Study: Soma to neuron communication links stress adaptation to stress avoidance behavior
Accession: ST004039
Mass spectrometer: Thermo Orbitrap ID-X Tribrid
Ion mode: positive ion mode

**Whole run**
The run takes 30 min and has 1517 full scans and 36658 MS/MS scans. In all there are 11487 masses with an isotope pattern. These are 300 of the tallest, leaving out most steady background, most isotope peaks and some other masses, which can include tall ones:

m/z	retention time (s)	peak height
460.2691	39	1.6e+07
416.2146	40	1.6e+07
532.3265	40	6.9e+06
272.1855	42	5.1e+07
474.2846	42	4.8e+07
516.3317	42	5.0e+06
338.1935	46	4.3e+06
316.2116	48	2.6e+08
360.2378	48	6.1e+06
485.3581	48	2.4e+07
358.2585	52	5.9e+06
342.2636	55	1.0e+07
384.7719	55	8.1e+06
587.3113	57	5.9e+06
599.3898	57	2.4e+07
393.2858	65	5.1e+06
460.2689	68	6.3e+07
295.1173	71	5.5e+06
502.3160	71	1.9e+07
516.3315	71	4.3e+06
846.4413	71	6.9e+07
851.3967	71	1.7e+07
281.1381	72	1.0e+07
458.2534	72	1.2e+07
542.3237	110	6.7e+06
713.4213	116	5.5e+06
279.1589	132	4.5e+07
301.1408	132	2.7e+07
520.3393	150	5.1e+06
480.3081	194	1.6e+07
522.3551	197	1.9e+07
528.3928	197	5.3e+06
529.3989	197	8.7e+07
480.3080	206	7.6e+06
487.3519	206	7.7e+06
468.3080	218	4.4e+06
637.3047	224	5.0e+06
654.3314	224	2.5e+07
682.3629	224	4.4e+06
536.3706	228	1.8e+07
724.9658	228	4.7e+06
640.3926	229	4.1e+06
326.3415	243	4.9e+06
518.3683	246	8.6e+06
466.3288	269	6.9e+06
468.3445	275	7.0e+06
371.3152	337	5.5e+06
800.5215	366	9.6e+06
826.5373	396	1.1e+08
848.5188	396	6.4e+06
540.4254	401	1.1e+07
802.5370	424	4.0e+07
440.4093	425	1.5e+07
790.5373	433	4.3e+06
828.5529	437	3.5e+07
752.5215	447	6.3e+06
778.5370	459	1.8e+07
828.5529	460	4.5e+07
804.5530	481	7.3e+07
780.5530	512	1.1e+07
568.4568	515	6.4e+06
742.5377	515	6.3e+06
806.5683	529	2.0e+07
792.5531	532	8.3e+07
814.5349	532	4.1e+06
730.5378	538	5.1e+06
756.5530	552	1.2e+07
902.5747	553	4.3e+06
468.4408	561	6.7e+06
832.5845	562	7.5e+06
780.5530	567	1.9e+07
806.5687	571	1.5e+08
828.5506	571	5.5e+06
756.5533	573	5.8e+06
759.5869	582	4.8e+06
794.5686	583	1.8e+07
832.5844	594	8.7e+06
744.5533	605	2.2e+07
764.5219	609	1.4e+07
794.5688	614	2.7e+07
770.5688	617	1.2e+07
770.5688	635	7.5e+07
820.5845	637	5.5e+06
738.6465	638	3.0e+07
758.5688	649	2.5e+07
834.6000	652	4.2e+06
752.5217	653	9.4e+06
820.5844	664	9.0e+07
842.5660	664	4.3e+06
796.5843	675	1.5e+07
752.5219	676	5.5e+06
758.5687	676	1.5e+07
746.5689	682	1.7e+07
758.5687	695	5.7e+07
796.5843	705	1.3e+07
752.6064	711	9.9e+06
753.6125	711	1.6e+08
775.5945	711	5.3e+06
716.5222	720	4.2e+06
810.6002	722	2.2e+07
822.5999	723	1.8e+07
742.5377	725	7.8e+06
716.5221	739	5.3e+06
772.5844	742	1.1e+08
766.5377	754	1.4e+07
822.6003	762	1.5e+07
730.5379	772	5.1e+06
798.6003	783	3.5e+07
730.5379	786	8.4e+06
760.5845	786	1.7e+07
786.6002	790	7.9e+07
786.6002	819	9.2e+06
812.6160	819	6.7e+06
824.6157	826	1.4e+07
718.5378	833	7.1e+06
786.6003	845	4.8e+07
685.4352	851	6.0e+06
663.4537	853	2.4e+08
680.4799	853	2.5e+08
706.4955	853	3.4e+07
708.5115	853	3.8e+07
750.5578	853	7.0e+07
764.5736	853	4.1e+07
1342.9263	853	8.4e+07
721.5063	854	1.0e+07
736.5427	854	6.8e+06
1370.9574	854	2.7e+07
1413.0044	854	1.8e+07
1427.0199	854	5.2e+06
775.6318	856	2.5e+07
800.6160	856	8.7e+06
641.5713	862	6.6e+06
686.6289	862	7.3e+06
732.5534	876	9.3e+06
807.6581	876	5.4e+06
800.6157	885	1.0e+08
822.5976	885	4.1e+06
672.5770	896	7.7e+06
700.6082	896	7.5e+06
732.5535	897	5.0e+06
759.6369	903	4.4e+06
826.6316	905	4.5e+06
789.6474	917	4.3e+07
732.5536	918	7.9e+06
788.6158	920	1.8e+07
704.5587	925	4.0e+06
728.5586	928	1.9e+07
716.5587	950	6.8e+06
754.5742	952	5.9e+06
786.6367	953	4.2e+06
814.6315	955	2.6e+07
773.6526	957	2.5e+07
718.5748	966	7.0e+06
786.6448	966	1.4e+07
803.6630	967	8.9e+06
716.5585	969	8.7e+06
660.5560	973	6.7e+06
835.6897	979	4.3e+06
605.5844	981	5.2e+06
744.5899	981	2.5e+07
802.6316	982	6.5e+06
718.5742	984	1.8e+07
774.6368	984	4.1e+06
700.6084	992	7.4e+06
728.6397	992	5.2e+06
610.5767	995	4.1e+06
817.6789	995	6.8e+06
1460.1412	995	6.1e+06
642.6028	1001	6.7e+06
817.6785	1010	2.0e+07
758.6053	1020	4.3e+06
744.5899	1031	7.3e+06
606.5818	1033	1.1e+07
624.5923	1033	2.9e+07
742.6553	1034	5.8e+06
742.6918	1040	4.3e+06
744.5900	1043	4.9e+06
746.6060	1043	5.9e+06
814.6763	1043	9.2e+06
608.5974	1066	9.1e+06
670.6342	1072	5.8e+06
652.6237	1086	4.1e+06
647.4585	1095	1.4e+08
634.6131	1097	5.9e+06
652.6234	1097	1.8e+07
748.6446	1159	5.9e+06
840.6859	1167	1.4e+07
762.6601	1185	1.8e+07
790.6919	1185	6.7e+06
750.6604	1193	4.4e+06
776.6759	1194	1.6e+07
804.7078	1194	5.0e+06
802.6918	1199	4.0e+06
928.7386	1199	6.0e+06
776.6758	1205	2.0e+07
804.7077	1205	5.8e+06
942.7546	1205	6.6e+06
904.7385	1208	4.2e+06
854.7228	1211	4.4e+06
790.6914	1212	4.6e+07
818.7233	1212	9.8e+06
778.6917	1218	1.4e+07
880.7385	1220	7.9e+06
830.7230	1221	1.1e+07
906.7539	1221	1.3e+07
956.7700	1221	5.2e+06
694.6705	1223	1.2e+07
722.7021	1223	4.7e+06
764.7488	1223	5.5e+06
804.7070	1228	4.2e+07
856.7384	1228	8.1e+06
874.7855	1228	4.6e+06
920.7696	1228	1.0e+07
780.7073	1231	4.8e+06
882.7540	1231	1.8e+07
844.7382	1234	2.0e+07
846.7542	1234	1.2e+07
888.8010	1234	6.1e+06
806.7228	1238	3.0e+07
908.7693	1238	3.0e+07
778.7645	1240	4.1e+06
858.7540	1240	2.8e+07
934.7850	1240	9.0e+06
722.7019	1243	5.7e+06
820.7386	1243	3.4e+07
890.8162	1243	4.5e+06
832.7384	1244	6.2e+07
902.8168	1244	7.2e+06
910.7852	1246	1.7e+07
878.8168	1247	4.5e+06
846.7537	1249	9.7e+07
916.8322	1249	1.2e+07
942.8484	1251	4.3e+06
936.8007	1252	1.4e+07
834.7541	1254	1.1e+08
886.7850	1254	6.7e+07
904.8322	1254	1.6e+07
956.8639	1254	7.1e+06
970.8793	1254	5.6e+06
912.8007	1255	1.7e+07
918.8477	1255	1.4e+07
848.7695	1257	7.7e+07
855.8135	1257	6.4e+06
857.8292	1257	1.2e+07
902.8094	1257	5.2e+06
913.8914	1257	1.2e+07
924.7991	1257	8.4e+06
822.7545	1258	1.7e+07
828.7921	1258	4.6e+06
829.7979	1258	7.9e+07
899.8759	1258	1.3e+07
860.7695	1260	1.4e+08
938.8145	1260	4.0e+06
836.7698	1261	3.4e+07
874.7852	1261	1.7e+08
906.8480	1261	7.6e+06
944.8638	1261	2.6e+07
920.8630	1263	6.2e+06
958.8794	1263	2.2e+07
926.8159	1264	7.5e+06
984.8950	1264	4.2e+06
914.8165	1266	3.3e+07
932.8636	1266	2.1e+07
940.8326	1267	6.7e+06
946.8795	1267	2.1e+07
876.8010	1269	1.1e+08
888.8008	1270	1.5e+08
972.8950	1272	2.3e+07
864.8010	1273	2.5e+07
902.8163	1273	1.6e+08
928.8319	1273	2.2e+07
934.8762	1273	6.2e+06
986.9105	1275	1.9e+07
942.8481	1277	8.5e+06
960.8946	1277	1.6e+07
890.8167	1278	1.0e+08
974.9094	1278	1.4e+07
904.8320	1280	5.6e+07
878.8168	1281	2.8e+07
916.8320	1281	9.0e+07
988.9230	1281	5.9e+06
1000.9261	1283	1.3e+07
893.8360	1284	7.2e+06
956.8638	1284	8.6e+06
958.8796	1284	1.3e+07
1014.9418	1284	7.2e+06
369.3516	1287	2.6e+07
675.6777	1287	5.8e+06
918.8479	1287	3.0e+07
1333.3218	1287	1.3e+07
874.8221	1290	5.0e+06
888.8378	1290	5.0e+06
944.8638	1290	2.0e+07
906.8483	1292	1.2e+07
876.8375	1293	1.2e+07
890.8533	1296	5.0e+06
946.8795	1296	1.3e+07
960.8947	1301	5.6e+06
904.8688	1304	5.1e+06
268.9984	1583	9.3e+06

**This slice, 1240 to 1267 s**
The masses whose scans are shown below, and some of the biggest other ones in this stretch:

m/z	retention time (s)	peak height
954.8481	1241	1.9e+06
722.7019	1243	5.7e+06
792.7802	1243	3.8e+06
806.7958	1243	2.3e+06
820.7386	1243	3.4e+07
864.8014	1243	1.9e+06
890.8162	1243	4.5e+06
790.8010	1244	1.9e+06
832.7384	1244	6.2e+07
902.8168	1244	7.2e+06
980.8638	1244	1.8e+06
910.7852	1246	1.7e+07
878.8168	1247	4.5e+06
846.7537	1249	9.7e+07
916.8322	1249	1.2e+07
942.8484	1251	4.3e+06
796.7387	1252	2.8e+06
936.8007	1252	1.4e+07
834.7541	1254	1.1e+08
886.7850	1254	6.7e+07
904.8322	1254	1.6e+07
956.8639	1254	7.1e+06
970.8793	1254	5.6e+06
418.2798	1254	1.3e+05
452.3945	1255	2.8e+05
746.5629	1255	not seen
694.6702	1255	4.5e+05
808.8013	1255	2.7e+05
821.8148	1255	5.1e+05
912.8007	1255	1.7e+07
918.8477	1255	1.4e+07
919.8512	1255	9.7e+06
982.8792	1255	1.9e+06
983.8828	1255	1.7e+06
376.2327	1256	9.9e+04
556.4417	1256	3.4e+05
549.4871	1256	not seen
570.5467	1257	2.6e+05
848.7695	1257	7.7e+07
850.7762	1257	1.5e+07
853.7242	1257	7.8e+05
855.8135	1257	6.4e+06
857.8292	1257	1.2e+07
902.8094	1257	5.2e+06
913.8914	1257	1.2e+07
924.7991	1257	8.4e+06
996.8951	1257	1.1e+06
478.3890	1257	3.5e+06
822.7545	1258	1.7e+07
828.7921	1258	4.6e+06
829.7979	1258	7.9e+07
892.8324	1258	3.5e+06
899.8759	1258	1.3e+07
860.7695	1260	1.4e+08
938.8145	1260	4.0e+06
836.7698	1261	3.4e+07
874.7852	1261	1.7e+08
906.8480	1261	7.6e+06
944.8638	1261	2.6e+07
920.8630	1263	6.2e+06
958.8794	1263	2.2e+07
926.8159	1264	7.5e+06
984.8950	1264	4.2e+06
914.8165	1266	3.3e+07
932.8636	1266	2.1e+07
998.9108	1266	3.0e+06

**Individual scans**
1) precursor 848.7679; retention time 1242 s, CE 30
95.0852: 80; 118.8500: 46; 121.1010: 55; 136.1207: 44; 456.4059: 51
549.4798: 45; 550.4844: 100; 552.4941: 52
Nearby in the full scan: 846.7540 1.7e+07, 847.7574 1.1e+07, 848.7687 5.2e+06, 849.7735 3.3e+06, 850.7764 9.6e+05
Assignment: Tentative composition C53H102NO6+. This scan alone may not settle the call.

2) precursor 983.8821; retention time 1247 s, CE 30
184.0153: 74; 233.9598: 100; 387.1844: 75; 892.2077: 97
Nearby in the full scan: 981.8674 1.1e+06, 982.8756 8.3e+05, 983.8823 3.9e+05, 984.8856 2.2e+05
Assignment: Tentative composition C63H116NO6+. What was isolated is the M+1 isotope of that ion.

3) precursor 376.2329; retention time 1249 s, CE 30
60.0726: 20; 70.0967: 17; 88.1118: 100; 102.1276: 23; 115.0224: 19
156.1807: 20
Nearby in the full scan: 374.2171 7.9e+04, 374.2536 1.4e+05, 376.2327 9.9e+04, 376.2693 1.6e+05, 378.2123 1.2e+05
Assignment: By mass alone: 102.1276 C6H16N+, 88.1118 C5H14N+. Ranked ion formulas (unconfirmed): C18H34NO7+ 0.19. The spectrum may be mixed.

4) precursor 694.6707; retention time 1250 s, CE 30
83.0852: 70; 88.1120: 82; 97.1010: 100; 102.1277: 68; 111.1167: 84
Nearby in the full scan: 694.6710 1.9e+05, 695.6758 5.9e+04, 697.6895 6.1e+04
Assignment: Tentative composition C44H88NO4+.
Peak assignments: 83.0852 C6H11+; 97.1010 C7H13+; 111.1167 C8H15+

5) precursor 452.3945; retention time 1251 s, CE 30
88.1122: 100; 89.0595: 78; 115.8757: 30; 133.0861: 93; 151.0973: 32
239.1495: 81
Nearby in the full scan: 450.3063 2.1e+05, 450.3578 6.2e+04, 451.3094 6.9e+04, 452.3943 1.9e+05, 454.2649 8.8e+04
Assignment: Tentative composition C24H54NO6+.

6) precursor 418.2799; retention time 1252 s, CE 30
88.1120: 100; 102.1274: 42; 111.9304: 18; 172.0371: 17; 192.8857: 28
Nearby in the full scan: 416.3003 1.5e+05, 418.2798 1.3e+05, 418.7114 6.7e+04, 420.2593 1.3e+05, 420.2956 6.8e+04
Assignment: Tentative composition C21H40NO7+. This scan alone may not settle the call.
Peak assignments: 88.1120 C5H14N+; 102.1274 C6H16N+; 172.0371 C7H8O5+•

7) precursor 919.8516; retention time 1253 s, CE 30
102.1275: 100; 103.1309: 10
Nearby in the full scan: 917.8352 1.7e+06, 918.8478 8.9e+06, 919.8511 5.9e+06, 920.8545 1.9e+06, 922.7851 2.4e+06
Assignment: The ion is C58H112NO6+. What was isolated is the M+1 isotope of that ion.

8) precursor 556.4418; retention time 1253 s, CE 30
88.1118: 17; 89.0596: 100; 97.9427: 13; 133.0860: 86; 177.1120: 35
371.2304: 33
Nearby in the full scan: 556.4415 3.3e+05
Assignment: [M+NH4]+ of C28H58O9; probably Octaethylene glycol monododecyl ether, CCCCCCCCCCCCOCCOCCOCCOCCOCCOCCOCCOCCO or a near isomer.
Peak assignments: 89.0596 C4H9O2+; 133.0860 C6H13O3+; 177.1120 C8H17O4+

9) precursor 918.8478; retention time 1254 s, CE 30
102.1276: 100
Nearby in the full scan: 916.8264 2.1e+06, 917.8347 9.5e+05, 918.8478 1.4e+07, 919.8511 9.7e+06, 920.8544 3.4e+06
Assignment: Tentative composition C58H112NO6+.

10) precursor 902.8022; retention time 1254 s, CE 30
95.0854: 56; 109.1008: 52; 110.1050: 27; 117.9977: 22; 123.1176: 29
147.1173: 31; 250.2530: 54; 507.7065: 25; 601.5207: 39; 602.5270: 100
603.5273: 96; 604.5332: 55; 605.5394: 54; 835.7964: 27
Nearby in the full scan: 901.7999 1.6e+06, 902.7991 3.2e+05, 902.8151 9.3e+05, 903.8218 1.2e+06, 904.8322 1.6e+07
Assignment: By mass alone: 109.1008 C8H13+, 95.0854 C7H11+. The spectrum may be mixed.

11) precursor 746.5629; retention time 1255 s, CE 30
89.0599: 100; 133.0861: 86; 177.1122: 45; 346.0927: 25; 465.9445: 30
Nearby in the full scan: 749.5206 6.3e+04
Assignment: Ion C37H80NO13+, likely [M+NH4]+ of C37H76O13; structure open.
Peak assignments: 89.0599 C4H9O2+; 133.0861 C6H13O3+; 177.1122 C8H17O4+

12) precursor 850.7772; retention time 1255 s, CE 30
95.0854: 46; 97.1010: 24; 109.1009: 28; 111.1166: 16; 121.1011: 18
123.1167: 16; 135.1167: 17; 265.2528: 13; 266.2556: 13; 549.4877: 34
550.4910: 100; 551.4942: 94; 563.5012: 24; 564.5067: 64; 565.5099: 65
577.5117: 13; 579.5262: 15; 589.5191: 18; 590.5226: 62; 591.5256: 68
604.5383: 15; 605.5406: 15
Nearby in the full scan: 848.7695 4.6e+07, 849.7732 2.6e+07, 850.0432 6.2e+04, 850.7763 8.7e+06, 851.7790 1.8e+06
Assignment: The ion is C53H102NO6+. What was isolated is the M+2 isotope of that ion.

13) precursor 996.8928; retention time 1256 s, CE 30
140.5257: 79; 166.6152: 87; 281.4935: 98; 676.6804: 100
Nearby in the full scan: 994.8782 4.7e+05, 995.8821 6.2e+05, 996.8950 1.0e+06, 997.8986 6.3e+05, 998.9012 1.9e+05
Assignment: Tentative composition C64H118NO6+. This scan alone may not settle the call. Much of the strong signal is not assigned to this ion.

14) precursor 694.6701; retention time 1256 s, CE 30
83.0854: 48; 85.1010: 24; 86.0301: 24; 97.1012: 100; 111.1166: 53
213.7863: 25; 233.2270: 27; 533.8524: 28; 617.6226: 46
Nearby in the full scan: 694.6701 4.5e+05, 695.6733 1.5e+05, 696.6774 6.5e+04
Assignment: Tentative composition C44H88NO4+.
Structure candidates for C44H84O4 [M+NH4]+, most likely first: bis(16-methylheptadecyl) cyclohexane-1,1-dicarboxylate, CC(C)CCCCCCCCCCCCCCCOC(=O)C1(C(=O)OCCCCCCCCCCCCCCCC(C)C)CCCCC1 (0.08); bis(2-octyldodecyl) (E)-but-2-enedioate, CCCCCCCCCCC(CCCCCCCC)COC(=O)C=CC(=O)OCC(CCCCCCCC)CCCCCCCCCC (0.04); bis(18-methylnonadecyl) but-2-enedioate, CC(C)CCCCCCCCCCCCCCCCCOC(=O)C=CC(=O)OCCCCCCCCCCCCCCCCCC(C)C (0.03); something else (0.85)
Peak assignments: 83.0854 C6H11+; 85.1010 C6H13+; 97.1012 C7H13+; 111.1166 C8H15+; 617.6226 C42H81O2+ loss of C2H7NO2

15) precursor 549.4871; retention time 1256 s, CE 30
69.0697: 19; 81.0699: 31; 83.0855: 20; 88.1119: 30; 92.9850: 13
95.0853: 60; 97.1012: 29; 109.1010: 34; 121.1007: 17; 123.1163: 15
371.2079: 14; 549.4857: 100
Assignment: Tentative composition C35H65O4+.
Peak assignments: 69.0697 C5H9+; 81.0699 C6H9+; 83.0855 C6H11+; 95.0853 C7H11+; 97.1012 C7H13+; 109.1010 C8H13+; 121.1007 C9H13+; 123.1163 C9H15+; 549.4857 C35H65O4+ precursor

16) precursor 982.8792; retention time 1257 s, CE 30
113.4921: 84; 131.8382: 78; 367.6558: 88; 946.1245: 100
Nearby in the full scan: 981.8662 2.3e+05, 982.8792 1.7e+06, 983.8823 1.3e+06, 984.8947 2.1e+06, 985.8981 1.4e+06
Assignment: Tentative composition C63H116NO6+. Much of the strong signal is not assigned to this ion.

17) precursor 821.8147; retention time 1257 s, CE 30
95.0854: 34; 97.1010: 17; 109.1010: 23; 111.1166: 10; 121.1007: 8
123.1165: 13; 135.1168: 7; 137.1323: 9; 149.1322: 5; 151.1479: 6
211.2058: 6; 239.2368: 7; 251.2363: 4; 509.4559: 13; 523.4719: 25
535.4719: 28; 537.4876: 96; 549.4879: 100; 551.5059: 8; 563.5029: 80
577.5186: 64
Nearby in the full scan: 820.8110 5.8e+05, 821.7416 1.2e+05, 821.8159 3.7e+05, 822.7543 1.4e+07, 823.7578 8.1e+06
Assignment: By mass alone: 151.1479 C11H19+, 137.1323 C10H17+, 135.1168 C10H15+, 123.1165 C9H15+, 121.1007 C9H13+, 111.1166 C8H15+, 109.1010 C8H13+, 97.1010 C7H13+, 95.0854 C7H11+.

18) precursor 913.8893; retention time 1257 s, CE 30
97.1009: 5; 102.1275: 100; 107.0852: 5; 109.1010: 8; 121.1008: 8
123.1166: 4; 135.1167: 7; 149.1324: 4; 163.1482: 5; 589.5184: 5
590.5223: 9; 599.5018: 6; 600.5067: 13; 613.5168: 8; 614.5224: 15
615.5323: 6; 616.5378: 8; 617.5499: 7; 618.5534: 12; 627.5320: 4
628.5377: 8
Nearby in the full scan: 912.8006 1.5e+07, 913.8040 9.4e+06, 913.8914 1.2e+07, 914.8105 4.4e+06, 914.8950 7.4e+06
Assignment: By mass alone: 163.1482 C12H19+, 135.1167 C10H15+, 121.1008 C9H13+, 109.1010 C8H13+, 107.0852 C8H11+, 102.1275 C6H16N+.

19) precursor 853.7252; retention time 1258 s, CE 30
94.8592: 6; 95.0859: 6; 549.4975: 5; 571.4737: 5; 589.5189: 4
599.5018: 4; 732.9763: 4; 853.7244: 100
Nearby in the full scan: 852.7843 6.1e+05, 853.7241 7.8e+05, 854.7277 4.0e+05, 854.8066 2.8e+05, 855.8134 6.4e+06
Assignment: Tentative composition C53H98NaO6+.

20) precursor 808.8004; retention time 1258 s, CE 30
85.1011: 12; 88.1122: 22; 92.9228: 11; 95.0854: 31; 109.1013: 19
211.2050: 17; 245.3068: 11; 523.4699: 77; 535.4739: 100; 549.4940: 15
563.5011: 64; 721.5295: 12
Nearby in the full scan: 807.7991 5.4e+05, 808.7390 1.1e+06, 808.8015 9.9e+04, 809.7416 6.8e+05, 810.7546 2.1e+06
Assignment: By mass alone: 109.1013 C8H13+, 95.0854 C7H11+, 88.1122 C5H14N+, 85.1011 C6H13+. The spectrum may be mixed.

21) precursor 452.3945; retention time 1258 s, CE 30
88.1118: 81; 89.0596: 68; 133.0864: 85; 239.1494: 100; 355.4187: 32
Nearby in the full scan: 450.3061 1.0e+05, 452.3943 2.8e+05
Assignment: Tentative composition C24H54NO6+.
Peak assignments: 239.1494 C10H23O6+

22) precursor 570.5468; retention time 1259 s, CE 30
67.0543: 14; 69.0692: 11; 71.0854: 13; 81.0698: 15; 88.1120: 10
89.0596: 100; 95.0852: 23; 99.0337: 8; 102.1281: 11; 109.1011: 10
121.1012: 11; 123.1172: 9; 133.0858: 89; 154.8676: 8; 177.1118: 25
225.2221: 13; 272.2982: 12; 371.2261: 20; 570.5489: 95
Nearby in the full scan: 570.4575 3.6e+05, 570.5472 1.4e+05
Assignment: By mass alone: 133.0858 C6H13O3+, 121.1012 C9H13+, 109.1011 C8H13+, 95.0852 C7H11+, 89.0596 C4H9O2+, 88.1120 C5H14N+, 81.0698 C6H9+, 71.0854 C5H11+, 67.0543 C5H7+. Possible markers: 133.0858 (polyethylene glycol unit), 89.0596 (polyethylene glycol unit). The spectrum may be mixed.

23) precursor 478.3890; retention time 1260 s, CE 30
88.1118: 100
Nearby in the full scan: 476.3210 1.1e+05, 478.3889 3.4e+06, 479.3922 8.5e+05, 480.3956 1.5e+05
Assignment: The ion is C29H52NO4+. This scan alone may not settle the call.
Peak assignments: 88.1118 C5H14N+

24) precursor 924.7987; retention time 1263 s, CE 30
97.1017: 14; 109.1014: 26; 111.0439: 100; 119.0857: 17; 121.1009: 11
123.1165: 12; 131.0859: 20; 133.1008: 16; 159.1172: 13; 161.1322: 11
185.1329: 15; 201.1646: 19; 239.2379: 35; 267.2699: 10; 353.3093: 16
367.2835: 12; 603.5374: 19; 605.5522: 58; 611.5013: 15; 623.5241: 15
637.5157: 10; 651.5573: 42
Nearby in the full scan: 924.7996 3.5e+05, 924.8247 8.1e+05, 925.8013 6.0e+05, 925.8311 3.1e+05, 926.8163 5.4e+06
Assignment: By mass alone: 161.1322 C12H17+, 133.1008 C10H13+, 123.1165 C9H15+, 121.1009 C9H13+, 119.0857 C9H11+, 111.0439 C6H7O2+, 109.1014 C8H13+. The spectrum may be mixed.

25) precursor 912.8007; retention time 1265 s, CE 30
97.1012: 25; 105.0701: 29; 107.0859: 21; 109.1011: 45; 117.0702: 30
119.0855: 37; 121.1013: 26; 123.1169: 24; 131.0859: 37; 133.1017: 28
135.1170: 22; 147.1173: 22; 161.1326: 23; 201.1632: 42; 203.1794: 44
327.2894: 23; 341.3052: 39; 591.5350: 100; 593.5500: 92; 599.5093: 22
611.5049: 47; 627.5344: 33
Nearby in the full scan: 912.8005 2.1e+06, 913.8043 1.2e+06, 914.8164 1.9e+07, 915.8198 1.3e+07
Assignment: The ion is C58H106NO6+.
Peak assignments: 97.1012 C7H13+; 105.0701 C8H9+; 107.0859 C8H11+; 109.1011 C8H13+; 117.0702 C9H9+; 119.0855 C9H11+; 121.1013 C9H13+; 123.1169 C9H15+; 131.0859 C10H11+; 133.1017 C10H13+; 135.1170 C10H15+; 147.1173 C11H15+; 161.1326 C12H17+; 201.1632 C15H21+; 203.1794 C15H23+; 327.2894 C20H39O3+; 341.3052 C21H41O3+; 591.5350 C38H71O4+; 593.5500 C38H73O4+; 627.5344 C41H71O4+

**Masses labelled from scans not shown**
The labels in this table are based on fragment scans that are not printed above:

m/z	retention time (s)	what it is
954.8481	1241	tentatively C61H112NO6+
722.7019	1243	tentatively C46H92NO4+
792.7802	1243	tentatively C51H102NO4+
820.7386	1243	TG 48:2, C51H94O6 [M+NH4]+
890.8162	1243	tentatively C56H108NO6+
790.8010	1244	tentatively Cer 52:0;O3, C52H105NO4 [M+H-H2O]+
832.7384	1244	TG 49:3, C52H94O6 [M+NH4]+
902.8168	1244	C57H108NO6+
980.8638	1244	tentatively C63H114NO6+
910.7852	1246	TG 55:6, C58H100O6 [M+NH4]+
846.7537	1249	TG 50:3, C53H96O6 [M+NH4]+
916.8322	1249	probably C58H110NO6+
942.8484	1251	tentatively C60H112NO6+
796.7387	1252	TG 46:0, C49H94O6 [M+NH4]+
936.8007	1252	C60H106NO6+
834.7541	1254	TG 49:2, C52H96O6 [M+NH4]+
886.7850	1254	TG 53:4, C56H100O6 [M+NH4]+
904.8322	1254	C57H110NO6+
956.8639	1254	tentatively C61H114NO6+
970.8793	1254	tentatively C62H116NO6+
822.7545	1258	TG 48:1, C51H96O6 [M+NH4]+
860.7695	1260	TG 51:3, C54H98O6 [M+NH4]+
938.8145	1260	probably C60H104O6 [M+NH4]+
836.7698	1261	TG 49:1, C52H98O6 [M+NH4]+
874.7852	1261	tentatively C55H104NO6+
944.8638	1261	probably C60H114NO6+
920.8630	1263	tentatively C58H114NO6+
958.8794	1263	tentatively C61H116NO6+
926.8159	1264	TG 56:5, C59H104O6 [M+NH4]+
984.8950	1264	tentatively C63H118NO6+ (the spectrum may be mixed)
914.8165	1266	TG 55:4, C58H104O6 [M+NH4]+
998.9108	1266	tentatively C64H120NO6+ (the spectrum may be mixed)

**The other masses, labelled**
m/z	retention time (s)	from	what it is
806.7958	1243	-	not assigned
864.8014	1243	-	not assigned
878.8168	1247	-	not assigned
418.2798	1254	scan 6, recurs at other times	tentatively C21H40NO7+ (perhaps background, or a peak's tail)
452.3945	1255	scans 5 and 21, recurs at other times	tentatively C24H54NO6+ (perhaps background, or a peak's tail)
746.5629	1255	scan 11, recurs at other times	probably C37H76O13 [M+NH4]+ (not in the survey scan, so doubtful) (perhaps background, or a peak's tail)
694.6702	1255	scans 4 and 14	tentatively C44H88NO4+
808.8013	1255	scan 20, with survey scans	probably an isotope peak of 806.7960
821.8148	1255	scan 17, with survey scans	probably an isotope peak of 820.8113
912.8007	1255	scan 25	C58H106NO6+
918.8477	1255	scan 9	tentatively C58H112NO6+
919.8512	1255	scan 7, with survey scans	probably an isotope peak of 918.8477
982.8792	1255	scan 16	tentatively C63H116NO6+ (the spectrum may be mixed)
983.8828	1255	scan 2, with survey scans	probably an isotope peak of 982.8792
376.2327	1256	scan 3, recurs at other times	not assigned (perhaps background, or a peak's tail)
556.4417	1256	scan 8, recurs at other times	likely Octaethylene glycol monododecyl ether or an isomer, C28H58O9 [M+NH4]+, usually a lab contaminant (perhaps background, or a peak's tail)
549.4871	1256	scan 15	tentatively C35H65O4+ (not in the survey scan, so doubtful)
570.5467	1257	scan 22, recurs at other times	not assigned (perhaps background, or a peak's tail)
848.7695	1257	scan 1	tentatively C53H102NO6+
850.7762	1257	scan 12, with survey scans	probably an isotope peak of 848.7695
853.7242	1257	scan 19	tentatively C53H98NaO6+
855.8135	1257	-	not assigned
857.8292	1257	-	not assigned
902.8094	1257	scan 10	not assigned
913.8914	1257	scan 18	not assigned
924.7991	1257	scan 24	not assigned
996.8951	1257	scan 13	tentatively C64H118NO6+ (the spectrum may be mixed)
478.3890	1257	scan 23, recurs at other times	probably C29H52NO4+ (perhaps background, or a peak's tail)
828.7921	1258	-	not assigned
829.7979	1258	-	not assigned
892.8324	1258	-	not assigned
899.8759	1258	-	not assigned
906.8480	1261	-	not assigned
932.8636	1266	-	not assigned